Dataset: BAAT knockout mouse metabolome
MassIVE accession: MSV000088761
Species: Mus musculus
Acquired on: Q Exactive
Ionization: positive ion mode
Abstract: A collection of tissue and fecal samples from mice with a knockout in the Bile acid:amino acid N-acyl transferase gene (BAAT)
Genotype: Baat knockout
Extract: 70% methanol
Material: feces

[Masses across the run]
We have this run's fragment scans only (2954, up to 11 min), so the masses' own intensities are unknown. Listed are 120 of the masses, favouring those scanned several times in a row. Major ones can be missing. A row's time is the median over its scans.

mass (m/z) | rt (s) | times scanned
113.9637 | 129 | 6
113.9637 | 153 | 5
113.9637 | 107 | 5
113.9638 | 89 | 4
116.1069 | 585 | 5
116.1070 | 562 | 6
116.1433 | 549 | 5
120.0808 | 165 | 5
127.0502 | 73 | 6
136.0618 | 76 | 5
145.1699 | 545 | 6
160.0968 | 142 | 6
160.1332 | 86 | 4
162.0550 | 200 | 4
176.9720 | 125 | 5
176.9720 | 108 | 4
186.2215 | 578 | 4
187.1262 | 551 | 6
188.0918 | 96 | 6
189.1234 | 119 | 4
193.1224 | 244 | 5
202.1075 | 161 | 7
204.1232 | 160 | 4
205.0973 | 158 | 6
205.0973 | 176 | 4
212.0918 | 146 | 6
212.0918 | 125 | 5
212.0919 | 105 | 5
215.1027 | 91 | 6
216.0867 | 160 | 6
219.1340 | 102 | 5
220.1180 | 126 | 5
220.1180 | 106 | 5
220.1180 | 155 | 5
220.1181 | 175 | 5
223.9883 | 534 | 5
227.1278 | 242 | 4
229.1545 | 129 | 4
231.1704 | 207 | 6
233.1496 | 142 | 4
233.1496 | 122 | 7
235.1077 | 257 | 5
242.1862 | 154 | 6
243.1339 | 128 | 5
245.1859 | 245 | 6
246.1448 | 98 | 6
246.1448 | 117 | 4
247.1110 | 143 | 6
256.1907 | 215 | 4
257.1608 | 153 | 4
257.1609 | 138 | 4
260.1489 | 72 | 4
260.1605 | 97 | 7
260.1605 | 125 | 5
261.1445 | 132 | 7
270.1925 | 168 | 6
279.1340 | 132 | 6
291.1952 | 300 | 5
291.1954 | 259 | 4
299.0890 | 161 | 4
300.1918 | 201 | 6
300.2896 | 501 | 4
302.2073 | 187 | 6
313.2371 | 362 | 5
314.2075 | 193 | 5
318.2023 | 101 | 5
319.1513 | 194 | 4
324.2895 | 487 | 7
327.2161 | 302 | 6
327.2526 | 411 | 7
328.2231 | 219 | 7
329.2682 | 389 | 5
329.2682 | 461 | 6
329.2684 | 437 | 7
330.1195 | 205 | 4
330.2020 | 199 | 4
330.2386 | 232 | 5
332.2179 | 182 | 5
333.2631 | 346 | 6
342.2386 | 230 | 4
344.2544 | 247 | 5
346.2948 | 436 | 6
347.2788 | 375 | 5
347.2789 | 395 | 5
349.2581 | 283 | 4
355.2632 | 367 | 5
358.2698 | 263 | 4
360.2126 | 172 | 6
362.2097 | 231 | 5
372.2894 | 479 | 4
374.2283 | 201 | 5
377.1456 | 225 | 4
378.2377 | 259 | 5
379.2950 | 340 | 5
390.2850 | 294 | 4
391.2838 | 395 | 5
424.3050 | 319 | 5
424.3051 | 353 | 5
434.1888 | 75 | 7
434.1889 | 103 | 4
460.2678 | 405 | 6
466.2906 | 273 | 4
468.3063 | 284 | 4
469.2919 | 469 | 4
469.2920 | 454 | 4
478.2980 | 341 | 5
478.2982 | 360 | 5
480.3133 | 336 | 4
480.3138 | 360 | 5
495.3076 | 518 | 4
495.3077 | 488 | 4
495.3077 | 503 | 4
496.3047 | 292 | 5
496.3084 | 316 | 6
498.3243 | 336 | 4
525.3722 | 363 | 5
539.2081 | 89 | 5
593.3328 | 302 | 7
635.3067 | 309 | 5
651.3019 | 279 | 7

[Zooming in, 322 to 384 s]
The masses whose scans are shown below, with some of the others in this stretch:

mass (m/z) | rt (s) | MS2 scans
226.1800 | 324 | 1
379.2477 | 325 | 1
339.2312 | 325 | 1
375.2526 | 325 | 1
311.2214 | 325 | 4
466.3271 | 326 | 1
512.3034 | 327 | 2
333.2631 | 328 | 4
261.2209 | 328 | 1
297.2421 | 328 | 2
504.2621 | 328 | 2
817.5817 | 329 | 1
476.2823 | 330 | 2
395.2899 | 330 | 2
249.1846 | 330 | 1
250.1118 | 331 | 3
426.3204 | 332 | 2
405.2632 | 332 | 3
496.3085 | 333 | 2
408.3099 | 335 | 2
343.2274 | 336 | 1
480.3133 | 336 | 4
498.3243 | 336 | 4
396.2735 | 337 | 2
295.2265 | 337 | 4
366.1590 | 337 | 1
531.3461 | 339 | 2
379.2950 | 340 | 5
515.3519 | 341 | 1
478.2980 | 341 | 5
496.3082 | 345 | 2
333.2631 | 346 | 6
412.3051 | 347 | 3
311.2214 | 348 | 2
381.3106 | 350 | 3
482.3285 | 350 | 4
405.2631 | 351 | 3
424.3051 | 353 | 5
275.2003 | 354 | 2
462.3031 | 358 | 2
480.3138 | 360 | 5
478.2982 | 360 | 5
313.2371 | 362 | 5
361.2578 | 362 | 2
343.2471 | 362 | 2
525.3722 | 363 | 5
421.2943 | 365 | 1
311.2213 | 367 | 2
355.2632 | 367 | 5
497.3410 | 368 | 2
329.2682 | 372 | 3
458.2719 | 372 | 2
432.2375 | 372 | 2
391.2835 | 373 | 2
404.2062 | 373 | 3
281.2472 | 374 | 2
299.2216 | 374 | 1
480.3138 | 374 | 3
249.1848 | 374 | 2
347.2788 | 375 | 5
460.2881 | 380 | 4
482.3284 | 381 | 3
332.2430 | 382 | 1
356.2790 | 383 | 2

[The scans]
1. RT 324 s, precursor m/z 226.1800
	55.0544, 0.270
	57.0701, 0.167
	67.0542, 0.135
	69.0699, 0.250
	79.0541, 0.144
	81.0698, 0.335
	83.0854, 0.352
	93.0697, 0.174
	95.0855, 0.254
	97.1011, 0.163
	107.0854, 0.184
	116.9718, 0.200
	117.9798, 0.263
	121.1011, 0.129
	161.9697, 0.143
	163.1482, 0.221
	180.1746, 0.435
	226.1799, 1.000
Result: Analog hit: FA 13:1;O2 | [M+H-H2O]+ | delta -0.9840 | +HN -O. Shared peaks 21, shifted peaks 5. That gives C13H24NO2+. Suggests O replaced by NH (such as acid to amide). Treat the relationship as a lead only.
Assigned peaks: 226.1799 = precursor; 180.1746 = C12H22N+ (loss of CH2O2); 163.1482 = C12H19+ (loss of CH5NO2); 107.0854 = C8H11+; 97.1011 = C7H13+; 95.0855 = C7H11+; 93.0697 = C7H9+; 83.0854 = C6H11+; 81.0698 = C6H9+; 79.0541 = C6H7+; 69.0699 = C5H9+; 67.0542 = C5H7+; 57.0701 = C4H9+; 55.0544 = C4H7+

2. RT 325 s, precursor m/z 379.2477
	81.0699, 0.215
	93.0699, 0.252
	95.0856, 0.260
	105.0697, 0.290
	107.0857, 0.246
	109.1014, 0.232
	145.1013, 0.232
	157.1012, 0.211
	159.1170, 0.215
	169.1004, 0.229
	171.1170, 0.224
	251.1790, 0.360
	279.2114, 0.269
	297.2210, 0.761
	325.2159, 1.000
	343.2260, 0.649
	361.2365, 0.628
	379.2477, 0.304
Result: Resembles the [M+H]+ spectrum of 3a-7,12-diketo-cholanic-acid (CC(CCC(=O)O)C1CCC2C3C(=O)CC4CC(O)CCC4(C)C3CC(=O)C12C, m/z 405.2636); the precursor differs by -C2H2. (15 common, 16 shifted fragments) Likely C22H34O5, observed as [M+H]+. The scaffold is a hypothesis.
Assigned peaks: 379.2477 = precursor; 361.2365 = C22H33O4+ (loss of H2O); 343.2260 = C22H31O3+ (loss of 2 H2O); 325.2159 = C22H29O2+ (loss of 3 H2O); 297.2210 = C21H29O+; 279.2114 = C21H27+; 171.1170 = C13H15+; 169.1004 = C13H13+; 159.1170 = C12H15+; 157.1012 = C12H13+; 145.1013 = C11H13+; 109.1014 = C8H13+; 107.0857 = C8H11+; 105.0697 = C8H9+; 95.0856 = C7H11+; 93.0699 = C7H9+; 81.0699 = C6H9+

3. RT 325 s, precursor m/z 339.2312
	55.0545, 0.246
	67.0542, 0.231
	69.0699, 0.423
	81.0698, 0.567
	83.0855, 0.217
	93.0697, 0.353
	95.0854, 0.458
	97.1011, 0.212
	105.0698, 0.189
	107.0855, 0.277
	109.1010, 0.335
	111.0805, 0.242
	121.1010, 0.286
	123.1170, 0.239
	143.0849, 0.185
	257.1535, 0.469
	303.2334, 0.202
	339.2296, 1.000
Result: Ion formula C23H31O2+; adduct and structure open.
Assigned peaks: 339.2296 = precursor; 257.1535 = C17H21O2+ (loss of C6H10); 143.0849 = C11H11+; 123.1170 = C9H15+; 111.0805 = C7H11O+; 109.1010 = C8H13+; 107.0855 = C8H11+; 105.0698 = C8H9+; 97.1011 = C7H13+; 95.0854 = C7H11+; 93.0697 = C7H9+; 83.0855 = C6H11+; 81.0698 = C6H9+; 69.0699 = C5H9+; 67.0542 = C5H7+; 55.0545 = C4H7+
Possible structures for C23H34O4 [M+H-2H2O]+ (probability): Calcitroate, C=C1C(=CC=C2CCCC3(C)C2CCC3C(C)CC(=O)O)CC(O)CC1O 11%; CC(CC(=O)O)C1CCC2C3C(=O)CC4CC(=O)CCC4(C)C3CCC12C 7%; CC12CCCCC1CC(=O)C1C2CC(=O)C2(C)C(CCCC(=O)O)CCC12 5%; Digitoxigenin, CC12CCC(O)CC1CCC1C2CCC2(C)C(C3=CC(=O)OC3)CCC12O 5%; none of these 72%

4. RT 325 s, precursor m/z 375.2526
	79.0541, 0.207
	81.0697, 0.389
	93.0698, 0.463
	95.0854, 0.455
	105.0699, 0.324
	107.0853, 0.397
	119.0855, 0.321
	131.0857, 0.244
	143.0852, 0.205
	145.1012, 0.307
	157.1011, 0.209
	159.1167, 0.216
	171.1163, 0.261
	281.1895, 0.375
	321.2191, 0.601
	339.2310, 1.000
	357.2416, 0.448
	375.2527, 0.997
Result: Ion formula C23H35O4+; adduct and structure open. Class: Steroids and steroid derivatives.
Assigned peaks: 375.2527 = precursor; 357.2416 = C23H33O3+ (loss of H2O); 339.2310 = C23H31O2+ (loss of 2 H2O); 281.1895 = C20H25O+; 171.1163 = C13H15+; 159.1167 = C12H15+; 157.1011 = C12H13+; 145.1012 = C11H13+; 143.0852 = C11H11+; 131.0857 = C10H11+; 119.0855 = C9H11+; 107.0853 = C8H11+; 105.0699 = C8H9+; 95.0854 = C7H11+; 93.0698 = C7H9+; 81.0697 = C6H9+; 79.0541 = C6H7+
Possible structures (probability): Rostafuroxin, CC12CCC(O)CC1CCC1C2CCC2(C)C(O)(c3ccoc3)CCC12O as [M+H]+ 12%; CC12CCC(O)CC1CCC1C2CC(O)C2(C)C(C3=CC(O)OC3)CCC12O as [M+H-H2O]+ 4%; CCC(C1=CC(=O)OC1)C1(C)CCC2C(CCC3CC(O)CCC32C)C1=O as [M+H]+ 3%; CC12CCCCC1CCC1C2CC(O)C2(C)C(C3=CC(=O)OC3)CCC12O as [M+H]+ 3%; CC12CCC(O)CC1CCC1(O)C2CCC2(C)C(C3=CC(=O)OC3)CCC21 as [M+H]+ 3%; none of these 75%

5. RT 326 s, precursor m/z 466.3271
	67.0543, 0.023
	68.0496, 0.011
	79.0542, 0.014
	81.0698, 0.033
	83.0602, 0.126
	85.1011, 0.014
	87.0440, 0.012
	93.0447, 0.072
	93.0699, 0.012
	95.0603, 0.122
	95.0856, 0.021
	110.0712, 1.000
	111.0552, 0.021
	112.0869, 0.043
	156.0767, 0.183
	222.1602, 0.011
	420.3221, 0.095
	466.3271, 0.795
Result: Ion formula C25H44N3O5+; adduct and structure open.
Assigned peaks: 466.3271 = precursor; 420.3221 = C24H42N3O3+ (loss of CH2O2); 156.0767 = C6H10N3O2+; 112.0869 = C5H10N3+; 110.0712 = C5H8N3+; 95.0603 = C5H7N2+; 93.0447 = C5H5N2+; 83.0602 = C4H7N2+

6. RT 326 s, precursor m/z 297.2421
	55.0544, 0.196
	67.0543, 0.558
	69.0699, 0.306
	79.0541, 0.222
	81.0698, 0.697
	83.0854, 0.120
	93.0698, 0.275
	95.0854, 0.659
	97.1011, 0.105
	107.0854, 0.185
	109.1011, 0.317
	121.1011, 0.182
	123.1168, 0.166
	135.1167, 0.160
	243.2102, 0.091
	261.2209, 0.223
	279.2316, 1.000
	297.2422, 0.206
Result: Ion formula C18H33O3+; adduct and structure open.
Assigned peaks: 297.2422 = precursor; 279.2316 = C18H31O2+ (loss of H2O); 261.2209 = C18H29O+ (loss of 2 H2O); 243.2102 = C18H27+ (loss of 3 H2O); 135.1167 = C10H15+; 123.1168 = C9H15+; 109.1011 = C8H13+; 107.0854 = C8H11+; 97.1011 = C7H13+; 95.0854 = C7H11+; 93.0698 = C7H9+; 83.0854 = C6H11+; 81.0698 = C6H9+; 79.0541 = C6H7+; 69.0699 = C5H9+; 67.0543 = C5H7+; 55.0544 = C4H7+

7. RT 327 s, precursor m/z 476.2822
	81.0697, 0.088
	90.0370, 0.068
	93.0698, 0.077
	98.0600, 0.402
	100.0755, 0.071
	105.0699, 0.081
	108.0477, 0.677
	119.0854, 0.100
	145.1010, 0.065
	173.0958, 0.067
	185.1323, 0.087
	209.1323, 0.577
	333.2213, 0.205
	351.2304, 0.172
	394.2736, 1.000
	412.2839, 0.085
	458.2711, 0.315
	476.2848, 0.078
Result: Ion formula probably C27H42NO4S+.
Assigned peaks: 476.2848 = precursor; 458.2711 = C27H40NO3S+ (loss of H2O); 412.2839 = C26H38NO3+ (loss of CH4OS); 394.2736 = C26H36NO2+; 351.2304 = C24H31O2+; 333.2213 = C24H29O+; 209.1323 = C16H17+; 185.1323 = C14H17+; 173.0958 = C12H13O+; 145.1010 = C11H13+; 119.0854 = C9H11+; 108.0477 = C3H10NOS+; 105.0699 = C8H9+; 100.0755 = C5H10NO+; 98.0600 = C5H8NO+; 93.0698 = C7H9+; 90.0370 = C3H8NS+; 81.0697 = C6H9+

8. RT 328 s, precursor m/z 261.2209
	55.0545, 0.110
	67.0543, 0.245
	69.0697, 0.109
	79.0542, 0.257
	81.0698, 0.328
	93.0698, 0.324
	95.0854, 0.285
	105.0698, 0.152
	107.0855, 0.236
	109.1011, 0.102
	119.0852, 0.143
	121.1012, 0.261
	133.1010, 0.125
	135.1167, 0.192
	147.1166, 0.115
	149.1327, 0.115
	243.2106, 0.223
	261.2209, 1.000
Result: Ion formula C18H29O+; adduct and structure open.
Assigned peaks: 261.2209 = precursor; 243.2106 = C18H27+ (loss of H2O); 149.1327 = C11H17+; 147.1166 = C11H15+; 135.1167 = C10H15+; 133.1010 = C10H13+; 119.0852 = C9H11+; 109.1011 = C8H13+; 107.0855 = C8H11+; 105.0698 = C8H9+; 95.0854 = C7H11+; 93.0698 = C7H9+; 81.0698 = C6H9+; 79.0542 = C6H7+; 69.0697 = C5H9+; 67.0543 = C5H7+; 55.0545 = C4H7+

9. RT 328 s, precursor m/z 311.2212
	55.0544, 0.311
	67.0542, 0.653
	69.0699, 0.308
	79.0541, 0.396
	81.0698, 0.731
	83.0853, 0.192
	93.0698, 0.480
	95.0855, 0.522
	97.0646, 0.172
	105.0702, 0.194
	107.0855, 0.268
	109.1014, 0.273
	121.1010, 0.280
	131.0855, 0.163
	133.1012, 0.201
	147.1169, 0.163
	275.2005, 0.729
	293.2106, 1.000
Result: Ion formula C18H31O4+; adduct and structure open. Class: Fatty Acyls.
Assigned peaks: 293.2106 = C18H29O3+ (loss of H2O); 275.2005 = C18H27O2+ (loss of 2 H2O); 147.1169 = C11H15+; 133.1012 = C10H13+; 131.0855 = C10H11+; 109.1014 = C8H13+; 107.0855 = C8H11+; 105.0702 = C8H9+; 97.0646 = C6H9O+; 95.0855 = C7H11+; 93.0698 = C7H9+; 83.0853 = C6H11+; 81.0698 = C6H9+; 79.0541 = C6H7+; 69.0699 = C5H9+; 67.0542 = C5H7+; 55.0544 = C4H7+

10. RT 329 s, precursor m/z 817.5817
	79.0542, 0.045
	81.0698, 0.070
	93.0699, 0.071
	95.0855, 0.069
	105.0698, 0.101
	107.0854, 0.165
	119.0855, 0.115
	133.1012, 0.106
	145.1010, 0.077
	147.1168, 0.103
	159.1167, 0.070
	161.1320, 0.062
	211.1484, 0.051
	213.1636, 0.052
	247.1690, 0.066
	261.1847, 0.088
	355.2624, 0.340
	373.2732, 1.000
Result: Ion formula C48H81O10+; adduct and structure open.
Assigned peaks: 373.2732 = C24H37O3+; 355.2624 = C24H35O2+; 261.1847 = C17H25O2+; 247.1690 = C16H23O2+; 213.1636 = C16H21+; 211.1484 = C16H19+; 161.1320 = C12H17+; 159.1167 = C12H15+; 147.1168 = C11H15+; 145.1010 = C11H13+; 133.1012 = C10H13+; 119.0855 = C9H11+; 107.0854 = C8H11+; 105.0698 = C8H9+; 95.0855 = C7H11+; 93.0699 = C7H9+; 81.0698 = C6H9+; 79.0542 = C6H7+

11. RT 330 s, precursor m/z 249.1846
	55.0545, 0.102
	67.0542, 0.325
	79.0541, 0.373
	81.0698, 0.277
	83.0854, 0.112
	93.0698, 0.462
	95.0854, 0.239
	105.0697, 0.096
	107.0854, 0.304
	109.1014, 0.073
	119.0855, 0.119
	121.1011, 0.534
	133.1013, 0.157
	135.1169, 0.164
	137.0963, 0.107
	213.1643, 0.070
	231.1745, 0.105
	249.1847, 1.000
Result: Ion formula C16H25O2+; adduct and structure open.
Assigned peaks: 249.1847 = precursor; 231.1745 = C16H23O+ (loss of H2O); 213.1643 = C16H21+ (loss of 2 H2O); 137.0963 = C9H13O+; 135.1169 = C10H15+; 133.1013 = C10H13+; 119.0855 = C9H11+; 109.1014 = C8H13+; 107.0854 = C8H11+; 105.0697 = C8H9+; 95.0854 = C7H11+; 93.0698 = C7H9+; 83.0854 = C6H11+; 81.0698 = C6H9+; 79.0541 = C6H7+; 67.0542 = C5H7+; 55.0545 = C4H7+

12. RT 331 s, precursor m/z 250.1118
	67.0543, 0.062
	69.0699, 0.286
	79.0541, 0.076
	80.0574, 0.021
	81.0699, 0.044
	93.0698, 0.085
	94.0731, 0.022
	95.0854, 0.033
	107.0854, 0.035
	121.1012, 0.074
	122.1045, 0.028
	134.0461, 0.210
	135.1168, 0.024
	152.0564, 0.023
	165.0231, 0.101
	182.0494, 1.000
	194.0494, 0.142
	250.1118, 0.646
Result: Ion formula C11H16N5S+; adduct and structure open.
Assigned peaks: 250.1118 = precursor; 194.0494 = C7H8N5S+ (loss of C4H8); 182.0494 = C6H8N5S+ (loss of C5H8); 165.0231 = C6H5N4S+ (loss of C5H11N); 134.0461 = C5H4N5+; 93.0698 = C7H9+; 81.0699 = C6H9+; 79.0541 = C6H7+; 69.0699 = C5H9+; 67.0543 = C5H7+

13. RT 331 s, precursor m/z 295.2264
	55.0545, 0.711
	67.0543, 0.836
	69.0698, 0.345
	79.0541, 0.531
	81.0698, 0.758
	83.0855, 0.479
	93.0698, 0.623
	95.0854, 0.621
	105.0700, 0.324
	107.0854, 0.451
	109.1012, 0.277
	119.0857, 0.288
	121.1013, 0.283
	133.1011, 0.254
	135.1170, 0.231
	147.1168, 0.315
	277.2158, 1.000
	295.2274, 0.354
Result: Ion formula C18H31O3+; adduct and structure open.
Assigned peaks: 295.2274 = precursor; 277.2158 = C18H29O2+ (loss of H2O); 147.1168 = C11H15+; 135.1170 = C10H15+; 133.1011 = C10H13+; 119.0857 = C9H11+; 109.1012 = C8H13+; 107.0854 = C8H11+; 105.0700 = C8H9+; 95.0854 = C7H11+; 93.0698 = C7H9+; 83.0855 = C6H11+; 81.0698 = C6H9+; 79.0541 = C6H7+; 69.0698 = C5H9+; 67.0543 = C5H7+; 55.0545 = C4H7+

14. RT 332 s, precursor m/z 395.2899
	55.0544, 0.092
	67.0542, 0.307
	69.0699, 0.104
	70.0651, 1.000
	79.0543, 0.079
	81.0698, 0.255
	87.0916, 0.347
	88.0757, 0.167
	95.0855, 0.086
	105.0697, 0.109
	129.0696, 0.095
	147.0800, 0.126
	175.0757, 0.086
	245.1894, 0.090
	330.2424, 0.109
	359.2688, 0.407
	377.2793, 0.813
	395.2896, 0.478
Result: Ion formula C22H39N2O4+; adduct and structure open.
Assigned peaks: 395.2896 = precursor; 377.2793 = C22H37N2O3+ (loss of H2O); 359.2688 = C22H35N2O2+ (loss of 2 H2O); 330.2424 = C21H32NO2+; 245.1894 = C17H25O+; 175.0757 = C11H11O2+; 147.0800 = C10H11O+; 129.0696 = C10H9+; 105.0697 = C8H9+; 95.0855 = C7H11+; 88.0757 = C4H10NO+; 87.0916 = C4H11N2+; 81.0698 = C6H9+; 79.0543 = C6H7+; 70.0651 = C4H8N+; 69.0699 = C5H9+; 67.0542 = C5H7+; 55.0544 = C4H7+

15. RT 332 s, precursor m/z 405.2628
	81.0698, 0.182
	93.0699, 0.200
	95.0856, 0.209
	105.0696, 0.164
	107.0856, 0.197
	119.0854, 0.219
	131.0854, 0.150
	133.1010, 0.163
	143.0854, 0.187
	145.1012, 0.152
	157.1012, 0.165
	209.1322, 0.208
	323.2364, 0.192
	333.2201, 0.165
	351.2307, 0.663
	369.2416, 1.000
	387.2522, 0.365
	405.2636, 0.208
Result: Ion C24H37O5+, likely [M+H]+ of C24H36O5; structure open. Class: Steroids and steroid derivatives.
Assigned peaks: 405.2636 = precursor; 387.2522 = C24H35O4+ (loss of H2O); 369.2416 = C24H33O3+ (loss of 2 H2O); 351.2307 = C24H31O2+ (loss of 3 H2O); 333.2201 = C24H29O+; 323.2364 = C23H31O+; 209.1322 = C16H17+; 157.1012 = C12H13+; 145.1012 = C11H13+; 143.0854 = C11H11+; 133.1010 = C10H13+; 131.0854 = C10H11+; 119.0854 = C9H11+; 107.0856 = C8H11+; 105.0696 = C8H9+; 95.0856 = C7H11+; 93.0699 = C7H9+; 81.0698 = C6H9+
Possible structures for C24H36O5 [M+H]+ (probability): 12alpha-hydroxy-3,7-diketocholanic acid, CC(CCC(=O)O)C1CCC2C3C(=O)CC4CC(=O)CCC4(C)C3CC(O)C12C 15%; 3alpha,12alpha-Dihydroxy-6-oxo-5beta-chol-7-en-24-oic Acid, CC(CCC(=O)O)C1CCC2C3=CC(=O)C4CC(O)CCC4(C)C3CC(O)C21C 9%; 6,7-diketolithocholic acid, CC(CCC(=O)O)C1CCC2C3C(=O)C(=O)C4CC(O)CCC4(C)C3CCC12C 4%; 3alpha-Hydroxy-1,7-dioxo-5beta-cholan-24-oic Acid, CC(CCC(=O)O)C1CCC2C3C(=O)CC4CC(O)CC(=O)C4(C)C3CCC12C 4%; 2beta,3beta-Dihydroxy-6-oxo-5alpha-chol-7-en-24-oic acid, CC(CCC(=O)O)C1CCC2C3=CC(=O)C4CC(O)C(O)CC4(C)C3CCC21C 3%; none of these 65%

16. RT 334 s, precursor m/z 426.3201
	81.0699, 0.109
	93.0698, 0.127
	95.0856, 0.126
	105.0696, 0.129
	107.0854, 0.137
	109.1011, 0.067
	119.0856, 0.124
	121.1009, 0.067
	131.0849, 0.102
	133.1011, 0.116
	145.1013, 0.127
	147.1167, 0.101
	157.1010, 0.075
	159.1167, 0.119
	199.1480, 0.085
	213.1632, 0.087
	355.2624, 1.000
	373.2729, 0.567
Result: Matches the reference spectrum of cholic acid. Formula C24H40O5, ion [M+NH4]+, structure CC(CCC(=O)O)C1CCC2C3C(O)CC4CC(O)CCC4(C)C3CC(O)C12C. Class: Lipids and lipid-like molecules > Steroids and steroid derivatives.
Assigned peaks: 373.2729 = C24H37O3+ (loss of 2 H2O + NH3); 355.2624 = C24H35O2+; 213.1632 = C16H21+; 199.1480 = C15H19+; 159.1167 = C12H15+; 157.1010 = C12H13+; 147.1167 = C11H15+; 145.1013 = C11H13+; 133.1011 = C10H13+; 131.0849 = C10H11+; 119.0856 = C9H11+; 109.1011 = C8H13+; 107.0854 = C8H11+; 105.0696 = C8H9+; 95.0856 = C7H11+; 93.0698 = C7H9+; 81.0699 = C6H9+

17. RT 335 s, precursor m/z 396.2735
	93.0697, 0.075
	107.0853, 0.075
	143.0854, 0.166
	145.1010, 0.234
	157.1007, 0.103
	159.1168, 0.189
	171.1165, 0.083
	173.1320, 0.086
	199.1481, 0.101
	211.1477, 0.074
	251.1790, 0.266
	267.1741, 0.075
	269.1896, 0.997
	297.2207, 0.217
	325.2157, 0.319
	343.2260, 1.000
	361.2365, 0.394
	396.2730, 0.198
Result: Ion C22H38NO5+, likely [M+NH4]+ of C22H34O5; structure open. Class: Steroids and steroid derivatives.
Assigned peaks: 396.2730 = precursor; 361.2365 = C22H33O4+ (loss of H2O + NH3); 343.2260 = C22H31O3+ (loss of 2 H2O + NH3); 325.2157 = C22H29O2+; 297.2207 = C21H29O+; 269.1896 = C19H25O+; 267.1741 = C19H23O+; 251.1790 = C19H23+; 211.1477 = C16H19+; 199.1481 = C15H19+; 173.1320 = C13H17+; 171.1165 = C13H15+; 159.1168 = C12H15+; 157.1007 = C12H13+; 145.1010 = C11H13+; 143.0854 = C11H11+; 107.0853 = C8H11+; 93.0697 = C7H9+
Possible structures for C22H34O5 [M+NH4]+ (probability): CC(C(=O)O)C1CCC2C3C(O)CC4CC(=O)CCC4(C)C3CC(O)C12C (in silico) 14%; CC(C(=O)O)C1CCC2C3C(=O)CC4CC(O)CCC4(C)C3C(O)CC12C 12%; none of these 74%

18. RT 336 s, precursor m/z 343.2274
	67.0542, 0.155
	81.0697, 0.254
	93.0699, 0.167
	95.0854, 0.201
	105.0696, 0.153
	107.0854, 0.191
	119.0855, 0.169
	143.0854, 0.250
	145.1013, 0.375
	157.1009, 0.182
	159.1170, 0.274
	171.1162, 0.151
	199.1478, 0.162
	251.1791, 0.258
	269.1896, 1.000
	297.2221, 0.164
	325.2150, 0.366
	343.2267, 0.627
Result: Ion formula C22H31O3+; adduct and structure open.
Assigned peaks: 343.2267 = precursor; 325.2150 = C22H29O2+ (loss of H2O); 297.2221 = C21H29O+ (loss of CH2O2); 269.1896 = C19H25O+ (loss of C3H6O2); 251.1791 = C19H23+ (loss of C3H8O3); 199.1478 = C15H19+; 171.1162 = C13H15+; 159.1170 = C12H15+; 157.1009 = C12H13+; 145.1013 = C11H13+; 143.0854 = C11H11+; 119.0855 = C9H11+; 107.0854 = C8H11+; 105.0696 = C8H9+; 95.0854 = C7H11+; 93.0699 = C7H9+; 81.0697 = C6H9+; 67.0542 = C5H7+

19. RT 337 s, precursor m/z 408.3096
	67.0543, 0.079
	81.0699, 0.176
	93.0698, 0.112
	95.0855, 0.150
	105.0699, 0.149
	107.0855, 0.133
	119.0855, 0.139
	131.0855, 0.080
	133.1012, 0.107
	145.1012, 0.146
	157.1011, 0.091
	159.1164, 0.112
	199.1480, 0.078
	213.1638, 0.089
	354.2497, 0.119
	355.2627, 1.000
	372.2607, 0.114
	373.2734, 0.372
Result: Ion formula C24H42NO4+; adduct and structure open. Class: Steroids and steroid derivatives.
Assigned peaks: 373.2734 = C24H37O3+ (loss of H2O + NH3); 355.2627 = C24H35O2+ (loss of 2 H2O + NH3); 213.1638 = C16H21+; 199.1480 = C15H19+; 159.1164 = C12H15+; 157.1011 = C12H13+; 145.1012 = C11H13+; 133.1012 = C10H13+; 131.0855 = C10H11+; 119.0855 = C9H11+; 107.0855 = C8H11+; 105.0699 = C8H9+; 95.0855 = C7H11+; 93.0698 = C7H9+; 81.0699 = C6H9+; 67.0543 = C5H7+
Possible structures for C24H38O4 [M+NH4]+ (probability): Apocholic acid, CC(CCC(=O)O)C1CCC2=C3CCC4CC(O)CCC4(C)C3CC(O)C21C 37%; 7alpha-hydroxy-3-oxo-5beta-cholan-24-oate, CC(CCC(=O)O)C1CCC2C3C(O)CC4CC(=O)CCC4(C)C3CCC12C 7%; none of these 56%

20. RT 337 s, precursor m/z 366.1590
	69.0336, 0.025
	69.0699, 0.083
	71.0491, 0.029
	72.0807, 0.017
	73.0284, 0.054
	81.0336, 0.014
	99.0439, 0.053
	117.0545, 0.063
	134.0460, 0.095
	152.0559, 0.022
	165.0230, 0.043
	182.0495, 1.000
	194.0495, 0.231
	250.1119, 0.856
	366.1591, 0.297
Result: Ion C16H24N5O3S+, likely [M+H]+ of C16H23N5O3S; structure open. Class: Purine nucleosides.
Assigned peaks: 366.1591 = precursor; 250.1119 = C11H16N5S+; 194.0495 = C7H8N5S+; 182.0495 = C6H8N5S+; 165.0230 = C6H5N4S+; 134.0460 = C5H4N5+; 117.0545 = C5H9O3+; 99.0439 = C5H7O2+; 73.0284 = C3H5O2+; 69.0699 = C5H9+
Possible structures for C16H23N5O3S [M+H]+ (probability): CSc1nc(NCC=C(C)C)c2ncn(C3CC(O)C(CO)O3)c2n1 (in silico) 19%; none of these 81%

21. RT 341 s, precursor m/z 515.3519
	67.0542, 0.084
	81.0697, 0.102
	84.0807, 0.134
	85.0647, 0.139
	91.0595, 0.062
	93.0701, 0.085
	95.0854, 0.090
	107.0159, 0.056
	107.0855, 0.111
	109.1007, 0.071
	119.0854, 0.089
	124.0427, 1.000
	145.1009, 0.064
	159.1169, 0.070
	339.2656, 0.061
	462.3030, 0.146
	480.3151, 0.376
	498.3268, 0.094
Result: Ion C27H51N2O5S+, likely [M+NH4]+ of C27H47NO5S; structure open. Class: Steroids and steroid derivatives.
Assigned peaks: 480.3151 = C27H46NO4S+ (loss of H2O + NH3); 462.3030 = C27H44NO3S+ (loss of 2 H2O + NH3); 159.1169 = C12H15+; 145.1009 = C11H13+; 124.0427 = C3H10NO2S+; 119.0854 = C9H11+; 109.1007 = C8H13+; 107.0855 = C8H11+; 107.0159 = C3H7O2S+; 95.0854 = C7H11+; 93.0701 = C7H9+; 85.0647 = C5H9O+; 84.0807 = C5H10N+; 81.0697 = C6H9+; 67.0542 = C5H7+
Possible structures for C27H47NO5S [M+NH4]+ (probability): CC(CCC(=O)NCCS(C)(=O)=O)C1CCC2C3C(O)CC4CC(O)CCC4(C)C3CCC12C 47%; CC(CCC(=O)NCCS(C)(=O)=O)C1CCC2C3CCC4CC(O)CCC4(C)C3CC(O)C12C 6%; none of these 47%

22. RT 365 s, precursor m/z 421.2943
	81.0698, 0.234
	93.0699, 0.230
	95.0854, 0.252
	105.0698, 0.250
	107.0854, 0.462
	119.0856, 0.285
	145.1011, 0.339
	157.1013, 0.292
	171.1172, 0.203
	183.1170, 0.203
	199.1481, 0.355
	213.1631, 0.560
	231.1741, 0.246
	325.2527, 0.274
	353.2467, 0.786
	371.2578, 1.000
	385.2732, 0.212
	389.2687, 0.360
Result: C25H40O5, [M+H]+: COC(=O)CCC(C)C1CCC2C3C(O)CC4CC(O)CCC4(C)C3CC(=O)C12C or an isomer (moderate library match). Class: Steroids and steroid derivatives.
Assigned peaks: 389.2687 = C24H37O4+ (loss of CH4O); 385.2732 = C25H37O3+ (loss of 2 H2O); 371.2578 = C24H35O3+; 353.2467 = C24H33O2+; 325.2527 = C23H33O+; 231.1741 = C16H23O+; 213.1631 = C16H21+; 199.1481 = C15H19+; 183.1170 = C14H15+; 171.1172 = C13H15+; 157.1013 = C12H13+; 145.1011 = C11H13+; 119.0856 = C9H11+; 107.0854 = C8H11+; 105.0698 = C8H9+; 95.0854 = C7H11+; 93.0699 = C7H9+

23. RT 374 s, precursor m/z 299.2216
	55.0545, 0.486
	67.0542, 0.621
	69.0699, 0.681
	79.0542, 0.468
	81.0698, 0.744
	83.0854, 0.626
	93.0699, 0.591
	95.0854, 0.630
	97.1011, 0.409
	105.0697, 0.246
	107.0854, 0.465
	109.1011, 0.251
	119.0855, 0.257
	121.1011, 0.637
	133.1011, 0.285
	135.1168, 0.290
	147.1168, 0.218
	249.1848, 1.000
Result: Level 3: related to FA 18:2;O, with +O -CH2 (+1.9793 Da). (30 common, 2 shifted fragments) Likely C17H30O4, observed as [M+H]+. The link is tentative.
Assigned peaks: 147.1168 = C11H15+; 135.1168 = C10H15+; 133.1011 = C10H13+; 119.0855 = C9H11+; 109.1011 = C8H13+; 107.0854 = C8H11+; 105.0697 = C8H9+; 97.1011 = C7H13+; 95.0854 = C7H11+; 93.0699 = C7H9+; 83.0854 = C6H11+; 81.0698 = C6H9+; 79.0542 = C6H7+; 69.0699 = C5H9+; 67.0542 = C5H7+; 55.0545 = C4H7+

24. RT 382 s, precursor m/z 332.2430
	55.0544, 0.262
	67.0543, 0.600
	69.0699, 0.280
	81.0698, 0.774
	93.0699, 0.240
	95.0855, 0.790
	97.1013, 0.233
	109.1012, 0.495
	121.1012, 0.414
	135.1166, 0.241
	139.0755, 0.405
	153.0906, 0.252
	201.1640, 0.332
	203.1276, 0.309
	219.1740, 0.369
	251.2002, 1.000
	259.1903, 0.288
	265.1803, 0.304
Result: Ion formula C17H34NO5+; adduct and structure open.
Assigned peaks: 265.1803 = C16H25O3+; 259.1903 = C14H27O4+ (loss of C3H7NO); 251.2002 = C16H27O2+; 219.1740 = C15H23O+; 203.1276 = C10H19O4+; 201.1640 = C15H21+; 153.0906 = C9H13O2+; 139.0755 = C8H11O2+; 135.1166 = C10H15+; 109.1012 = C8H13+; 97.1013 = C7H13+; 95.0855 = C7H11+; 93.0699 = C7H9+; 81.0698 = C6H9+; 69.0699 = C5H9+; 67.0543 = C5H7+; 55.0544 = C4H7+

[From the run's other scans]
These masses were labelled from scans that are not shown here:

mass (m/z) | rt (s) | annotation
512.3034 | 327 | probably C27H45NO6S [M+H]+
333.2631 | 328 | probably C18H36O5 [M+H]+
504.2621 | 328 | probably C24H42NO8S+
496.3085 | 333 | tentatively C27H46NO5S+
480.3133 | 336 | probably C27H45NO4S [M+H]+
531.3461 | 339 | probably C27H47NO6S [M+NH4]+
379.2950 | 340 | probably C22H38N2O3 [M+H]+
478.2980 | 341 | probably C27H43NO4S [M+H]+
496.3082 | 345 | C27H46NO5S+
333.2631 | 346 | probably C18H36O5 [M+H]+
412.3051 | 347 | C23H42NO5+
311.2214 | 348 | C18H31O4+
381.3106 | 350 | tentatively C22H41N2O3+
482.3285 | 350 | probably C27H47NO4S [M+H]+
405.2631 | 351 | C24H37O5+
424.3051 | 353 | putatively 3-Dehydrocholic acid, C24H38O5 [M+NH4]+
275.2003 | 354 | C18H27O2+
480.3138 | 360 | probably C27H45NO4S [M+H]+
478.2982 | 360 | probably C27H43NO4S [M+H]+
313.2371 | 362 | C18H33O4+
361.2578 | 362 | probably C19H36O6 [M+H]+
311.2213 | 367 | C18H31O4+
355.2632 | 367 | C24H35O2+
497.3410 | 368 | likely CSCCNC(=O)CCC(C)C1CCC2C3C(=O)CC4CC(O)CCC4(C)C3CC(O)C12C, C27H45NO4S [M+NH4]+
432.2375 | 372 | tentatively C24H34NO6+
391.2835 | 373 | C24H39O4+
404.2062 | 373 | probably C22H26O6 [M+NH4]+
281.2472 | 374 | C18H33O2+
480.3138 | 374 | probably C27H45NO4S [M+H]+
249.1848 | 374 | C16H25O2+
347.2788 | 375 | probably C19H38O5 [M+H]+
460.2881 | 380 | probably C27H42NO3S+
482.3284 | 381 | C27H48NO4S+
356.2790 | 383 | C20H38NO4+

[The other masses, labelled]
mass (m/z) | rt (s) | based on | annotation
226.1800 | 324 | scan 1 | C13H24NO2+
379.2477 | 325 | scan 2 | probably C22H34O5 [M+H]+
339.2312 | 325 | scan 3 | C23H31O2+
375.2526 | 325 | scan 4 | C23H35O4+
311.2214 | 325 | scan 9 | C18H31O4+
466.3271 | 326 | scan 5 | C25H44N3O5+
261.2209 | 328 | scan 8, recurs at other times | C18H29O+ (perhaps background, or a peak's tail)
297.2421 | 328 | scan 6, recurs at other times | C18H33O3+ (perhaps background, or a peak's tail)
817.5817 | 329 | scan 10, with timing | probably [2M+H]+ of the molecule that gives 426.3204 (putatively cholic acid)
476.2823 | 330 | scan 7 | tentatively C27H42NO4S+
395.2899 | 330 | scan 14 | C22H39N2O4+
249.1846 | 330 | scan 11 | C16H25O2+
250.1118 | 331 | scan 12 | C11H16N5S+
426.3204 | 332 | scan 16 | putatively cholic acid, C24H40O5 [M+NH4]+
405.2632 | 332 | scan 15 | probably C24H36O5 [M+H]+
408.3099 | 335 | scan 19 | C24H42NO4+
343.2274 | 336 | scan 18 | C22H31O3+
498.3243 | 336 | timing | probably [M+H]+ of the molecule that gives 515.3519 (C27H47NO5S)
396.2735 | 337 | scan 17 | probably C22H34O5 [M+NH4]+
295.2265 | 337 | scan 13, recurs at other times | C18H31O3+ (perhaps background, or a peak's tail)
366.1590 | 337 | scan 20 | probably C16H23N5O3S [M+H]+
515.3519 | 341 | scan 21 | probably C27H47NO5S [M+NH4]+
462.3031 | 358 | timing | probably [M+H-H2O]+ of the molecule that gives 480.3138 (C27H45NO4S)
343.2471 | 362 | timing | probably [M+H-H2O]+ of the molecule that gives 361.2578 (C19H36O6)
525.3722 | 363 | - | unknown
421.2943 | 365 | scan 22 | tentatively COC(=O)CCC(C)C1CCC2C3C(O)CC4CC(O)CCC4(C)C3CC(=O)C12C or an isomer, C25H40O5 [M+H]+
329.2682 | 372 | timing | probably [M+H-H2O]+ of the molecule that gives 347.2788 (C19H38O5)
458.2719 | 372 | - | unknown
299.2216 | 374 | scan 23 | probably C17H30O4 [M+H]+
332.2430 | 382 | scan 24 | C17H34NO5+

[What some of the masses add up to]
- At 332 s, 2 masses probably come from one molecule, putatively cholic acid (C24H40O5): 426.3204 [M+NH4]+ and 817.5817 [2M+H]+.
- At 341 s, 2 masses probably come from one molecule, C27H47NO5S: 515.3519 [M+NH4]+ and 498.3243 [M+H]+.
- At 360 s, 2 masses probably come from one molecule, C27H45NO4S: 480.3138 [M+H]+ and 462.3031 [M+H-H2O]+.
- At 362 s, 2 masses probably come from one molecule, C19H36O6: 361.2578 [M+H]+ and 343.2471 [M+H-H2O]+.
- At 375 s, 2 masses probably come from one molecule, C19H38O5: 347.2788 [M+H]+ and 329.2682 [M+H-H2O]+.